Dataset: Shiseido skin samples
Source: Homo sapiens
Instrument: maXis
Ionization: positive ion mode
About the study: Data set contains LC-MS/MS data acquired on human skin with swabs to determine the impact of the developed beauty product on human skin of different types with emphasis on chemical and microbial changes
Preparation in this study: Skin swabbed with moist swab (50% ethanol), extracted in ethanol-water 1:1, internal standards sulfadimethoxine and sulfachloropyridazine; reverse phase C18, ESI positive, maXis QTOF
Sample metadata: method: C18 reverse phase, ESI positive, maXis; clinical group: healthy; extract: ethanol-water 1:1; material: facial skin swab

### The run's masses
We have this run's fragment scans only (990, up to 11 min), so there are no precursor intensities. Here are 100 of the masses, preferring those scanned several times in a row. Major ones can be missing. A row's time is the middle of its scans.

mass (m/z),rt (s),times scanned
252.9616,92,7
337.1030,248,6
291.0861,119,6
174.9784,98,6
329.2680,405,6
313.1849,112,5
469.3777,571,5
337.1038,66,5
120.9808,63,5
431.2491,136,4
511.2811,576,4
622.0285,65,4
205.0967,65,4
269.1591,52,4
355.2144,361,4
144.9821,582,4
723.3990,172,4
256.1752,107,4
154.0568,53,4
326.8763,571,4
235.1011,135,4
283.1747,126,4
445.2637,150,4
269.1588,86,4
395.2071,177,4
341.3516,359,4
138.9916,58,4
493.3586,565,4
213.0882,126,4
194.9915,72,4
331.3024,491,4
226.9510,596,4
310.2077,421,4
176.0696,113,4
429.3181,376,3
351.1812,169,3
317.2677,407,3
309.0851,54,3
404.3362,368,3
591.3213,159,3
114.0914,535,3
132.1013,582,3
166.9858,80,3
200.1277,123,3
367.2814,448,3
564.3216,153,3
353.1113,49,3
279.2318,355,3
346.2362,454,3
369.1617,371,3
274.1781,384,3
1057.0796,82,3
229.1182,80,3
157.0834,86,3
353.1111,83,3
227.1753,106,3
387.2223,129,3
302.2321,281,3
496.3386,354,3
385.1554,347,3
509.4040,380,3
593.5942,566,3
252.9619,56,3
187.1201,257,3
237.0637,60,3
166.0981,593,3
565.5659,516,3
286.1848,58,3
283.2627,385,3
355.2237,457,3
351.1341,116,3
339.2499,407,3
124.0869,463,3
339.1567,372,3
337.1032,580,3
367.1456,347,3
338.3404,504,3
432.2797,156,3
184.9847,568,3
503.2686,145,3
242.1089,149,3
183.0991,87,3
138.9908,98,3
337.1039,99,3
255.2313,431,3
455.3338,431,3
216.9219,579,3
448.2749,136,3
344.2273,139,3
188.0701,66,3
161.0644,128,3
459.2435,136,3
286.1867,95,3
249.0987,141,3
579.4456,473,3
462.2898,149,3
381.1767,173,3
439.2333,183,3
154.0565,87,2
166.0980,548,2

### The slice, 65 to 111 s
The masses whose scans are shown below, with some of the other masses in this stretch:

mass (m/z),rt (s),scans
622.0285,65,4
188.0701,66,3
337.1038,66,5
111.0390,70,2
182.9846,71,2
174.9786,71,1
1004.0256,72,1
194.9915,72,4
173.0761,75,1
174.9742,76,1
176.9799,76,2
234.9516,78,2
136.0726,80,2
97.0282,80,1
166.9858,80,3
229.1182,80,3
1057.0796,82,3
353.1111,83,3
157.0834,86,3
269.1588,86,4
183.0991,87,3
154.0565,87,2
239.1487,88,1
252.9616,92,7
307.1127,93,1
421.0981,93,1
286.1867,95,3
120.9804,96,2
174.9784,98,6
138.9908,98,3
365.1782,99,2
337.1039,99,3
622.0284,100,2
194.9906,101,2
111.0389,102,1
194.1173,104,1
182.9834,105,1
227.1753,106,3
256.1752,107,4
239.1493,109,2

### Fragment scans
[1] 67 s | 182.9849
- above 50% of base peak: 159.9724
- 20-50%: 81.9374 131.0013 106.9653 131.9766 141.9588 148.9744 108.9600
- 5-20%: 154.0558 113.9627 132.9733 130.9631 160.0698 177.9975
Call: Reads as inorganic or metal-containing ion. This scan alone may not settle the call. Estimated probability 0.78.

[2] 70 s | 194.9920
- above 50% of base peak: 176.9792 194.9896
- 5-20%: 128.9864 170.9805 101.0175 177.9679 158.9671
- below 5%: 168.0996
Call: Ion formula C6H4NaO6+; adduct and structure open. This scan alone may not settle the call. Estimated probability 0.94.
Chance of each structure for C6H4O6 [M+Na]+: Tetrahydroxyquinone, O=C1C(O)=C(O)C(=O)C(O)=C1O (12%); 3,5-dihydroxy-4-oxo-4H-pyran-2-carboxylic acid, O=C(O)c1occ(O)c(=O)c1O (8%); other (80%)

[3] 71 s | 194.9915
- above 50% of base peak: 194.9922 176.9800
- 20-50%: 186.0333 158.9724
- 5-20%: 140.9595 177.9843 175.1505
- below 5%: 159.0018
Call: Ion formula C6H4NaO6+; adduct and structure open. This scan alone may not settle the call.

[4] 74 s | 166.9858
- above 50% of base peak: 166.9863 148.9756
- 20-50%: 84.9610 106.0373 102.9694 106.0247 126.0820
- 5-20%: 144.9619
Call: Reads as inorganic or metal-containing ion. This scan alone may not settle the call. Estimated probability 0.73.

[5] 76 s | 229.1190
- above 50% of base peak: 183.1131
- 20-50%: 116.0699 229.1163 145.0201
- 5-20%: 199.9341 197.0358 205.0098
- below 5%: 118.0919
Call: Likely formula C10H16N2O4 ([M+H]+, ion C10H17N2O4+). Estimated probability 0.87. Likely class: Carboxylic acids and derivatives. This scan alone may not settle the call.
Peak formulas, by exact mass: 116.0699 = C5H10NO2+; 183.1131 = C9H15N2O2+ loss of CH2O2; 229.1163 = C10H17N2O4+ (precursor)
Chance of each structure for C10H16N2O4 [M+H]+: Pyroglutamylvaline, CC(C)C(NC(=O)C1CCC(=O)N1)C(=O)O (28%); 3-(3,6-dioxo-5-propan-2-ylpiperazin-2-yl)propanoic acid, CC(C)C1NC(=O)C(CCC(=O)O)NC1=O (10%); other (62%)

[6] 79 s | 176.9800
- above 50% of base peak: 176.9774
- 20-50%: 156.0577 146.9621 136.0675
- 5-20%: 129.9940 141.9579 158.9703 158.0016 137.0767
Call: Best ion formula, uncertain: C6H2NaO5+. This ion alone may not settle the call.

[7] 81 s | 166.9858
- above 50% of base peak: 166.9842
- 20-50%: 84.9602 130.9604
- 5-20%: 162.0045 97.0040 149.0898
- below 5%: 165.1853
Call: Reads as inorganic or metal-containing ion. Estimated probability 0.80.

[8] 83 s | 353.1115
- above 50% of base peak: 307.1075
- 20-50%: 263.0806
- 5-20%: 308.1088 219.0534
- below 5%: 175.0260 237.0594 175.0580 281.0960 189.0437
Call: Best ion formula, uncertain: C19H17N2O5+. This scan alone may not settle the call. Estimated probability 0.73.
Peak formulas, by exact mass: 263.0806 = C16H11N2O2+ loss of C3H6O3; 307.1075 = C18H15N2O3+ loss of CH2O2

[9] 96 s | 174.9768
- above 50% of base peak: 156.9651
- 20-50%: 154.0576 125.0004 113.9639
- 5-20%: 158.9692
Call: Reads as inorganic or metal-containing ion. This scan alone may not settle the call. Estimated probability 0.69.

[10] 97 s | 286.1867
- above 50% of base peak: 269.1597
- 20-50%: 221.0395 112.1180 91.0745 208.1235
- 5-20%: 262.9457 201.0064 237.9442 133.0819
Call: Ion formula C11H28NO7+; adduct and structure open. This scan alone may not settle the call.

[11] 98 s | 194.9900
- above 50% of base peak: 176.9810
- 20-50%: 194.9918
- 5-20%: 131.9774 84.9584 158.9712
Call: Likely formula C6H4O6 ([M+Na]+, ion C6H4NaO6+). Estimated probability 0.73.
Chance of each structure for C6H4O6 [M+Na]+: Tetrahydroxyquinone, O=C1C(O)=C(O)C(=O)C(O)=C1O (10%); 3-hydroxyfuran-2,4-dicarboxylic acid, O=C(O)c1coc(C(=O)O)c1O (in silico) (8%); other (82%)

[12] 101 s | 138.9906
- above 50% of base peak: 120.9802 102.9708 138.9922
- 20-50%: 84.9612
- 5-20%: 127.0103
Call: Likely calcium adduct ion: CaCH7O5+. This scan alone may not settle the call. Estimated probability 0.84.

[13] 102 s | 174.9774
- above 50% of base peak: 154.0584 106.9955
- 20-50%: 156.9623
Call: Reads as inorganic or metal-containing ion. This scan alone may not settle the call. Estimated probability 0.75.

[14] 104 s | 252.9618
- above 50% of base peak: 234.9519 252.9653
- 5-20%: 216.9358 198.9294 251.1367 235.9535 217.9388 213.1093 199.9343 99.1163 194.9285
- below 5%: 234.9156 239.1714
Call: Reads as inorganic or metal-containing ion. Estimated probability 0.80.

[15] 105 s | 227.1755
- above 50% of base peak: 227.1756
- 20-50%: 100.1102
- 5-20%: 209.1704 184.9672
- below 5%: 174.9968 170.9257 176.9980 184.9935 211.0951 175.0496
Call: Ion formula C12H23N2O2+; adduct and structure open. This scan alone may not settle the call.

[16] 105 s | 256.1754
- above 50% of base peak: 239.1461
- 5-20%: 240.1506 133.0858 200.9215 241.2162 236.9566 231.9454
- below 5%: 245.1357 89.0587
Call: Best ion formula, uncertain: C10H26NO6+. This ion alone may not settle the call.

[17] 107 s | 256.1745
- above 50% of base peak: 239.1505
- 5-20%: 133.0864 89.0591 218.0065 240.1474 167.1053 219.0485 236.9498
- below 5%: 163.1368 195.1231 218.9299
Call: Likely pentaethylene glycol, OCCOCCOCCOCCOCCO (C10H22O6, [M+NH4]+). Estimated probability 0.86.
Peak formulas, by exact mass: 89.0591 = C4H9O2+ (piece *CCOCCO); 133.0864 = C6H13O3+ (piece *CCOCCOCCO); 167.1053 = C10H15O2+; 239.1505 = C10H23O6+ loss of NH3
Chance of each structure for C10H22O6 [M+NH4]+: pentaethylene glycol, OCCOCCOCCOCCOCCO (86%); other (14%)

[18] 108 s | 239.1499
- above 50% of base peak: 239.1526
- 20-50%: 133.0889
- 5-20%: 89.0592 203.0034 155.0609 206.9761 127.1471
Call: Comes out with scan 17, and together they fit one molecule, C10H22O6, as [M+NH4]+ there and [M+H]+ here. Without that clue: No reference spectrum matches. No confident formula. Fragments with one fitting formula: 127.1471 C9H19+, 89.0592 C4H9O2+. Often a marker: 89.0592 (polyethylene glycol unit); isomers are possible.

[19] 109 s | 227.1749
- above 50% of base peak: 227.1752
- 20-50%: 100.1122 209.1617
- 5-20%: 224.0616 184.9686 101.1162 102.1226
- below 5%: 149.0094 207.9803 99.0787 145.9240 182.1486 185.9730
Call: Ion formula C12H23N2O2+; adduct and structure open. This scan alone may not settle the call.

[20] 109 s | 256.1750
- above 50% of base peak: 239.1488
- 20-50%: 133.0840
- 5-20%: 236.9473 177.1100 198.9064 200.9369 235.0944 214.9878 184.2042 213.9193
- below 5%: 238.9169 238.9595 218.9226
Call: Likely pentaethylene glycol, OCCOCCOCCOCCOCCO (C10H22O6, [M+NH4]+). This scan alone may not settle the call. Estimated probability 0.82.
Peak formulas, by exact mass: 239.1488 = C10H23O6+ loss of NH3
Chance of each structure for C10H22O6 [M+NH4]+: pentaethylene glycol, OCCOCCOCCOCCOCCO (82%); other (18%)

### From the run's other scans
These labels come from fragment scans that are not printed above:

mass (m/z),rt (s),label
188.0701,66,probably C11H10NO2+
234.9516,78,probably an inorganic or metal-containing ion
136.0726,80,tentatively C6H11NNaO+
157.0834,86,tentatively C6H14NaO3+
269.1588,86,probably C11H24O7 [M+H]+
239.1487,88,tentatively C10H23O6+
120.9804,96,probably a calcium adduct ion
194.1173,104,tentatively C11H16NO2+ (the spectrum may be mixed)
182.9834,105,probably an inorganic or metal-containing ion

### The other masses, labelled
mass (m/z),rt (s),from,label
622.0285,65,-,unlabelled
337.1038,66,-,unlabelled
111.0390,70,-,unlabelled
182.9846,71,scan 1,probably an inorganic or metal-containing ion
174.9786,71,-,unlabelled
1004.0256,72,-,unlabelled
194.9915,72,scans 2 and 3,probably C6H4NaO6+
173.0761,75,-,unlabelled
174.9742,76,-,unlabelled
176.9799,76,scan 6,tentatively C6H2NaO5+
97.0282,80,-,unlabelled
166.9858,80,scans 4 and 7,probably an inorganic or metal-containing ion
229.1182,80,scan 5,probably C10H16N2O4 [M+H]+
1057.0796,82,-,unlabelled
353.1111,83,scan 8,tentatively C19H17N2O5+
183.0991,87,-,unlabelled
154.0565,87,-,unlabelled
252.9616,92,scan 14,probably an inorganic or metal-containing ion
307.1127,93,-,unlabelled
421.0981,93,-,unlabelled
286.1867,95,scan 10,probably C11H28NO7+
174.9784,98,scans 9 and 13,probably an inorganic or metal-containing ion
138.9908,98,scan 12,probably a calcium adduct ion
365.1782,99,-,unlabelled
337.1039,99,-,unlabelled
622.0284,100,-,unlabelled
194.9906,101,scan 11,probably C6H4O6 [M+Na]+
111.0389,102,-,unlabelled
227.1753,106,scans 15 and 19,probably C12H23N2O2+
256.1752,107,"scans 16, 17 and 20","likely pentaethylene glycol, C10H22O6 [M+NH4]+, usually a lab contaminant"
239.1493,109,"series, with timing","probably [M+H]+ of the molecule that gives 256.1752 (likely pentaethylene glycol), usually a lab contaminant"

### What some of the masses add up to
- At 107 s, 2 masses probably come from one molecule, likely pentaethylene glycol (C10H22O6), usually a lab contaminant: 256.1752 [M+NH4]+ and 239.1493 [M+H]+.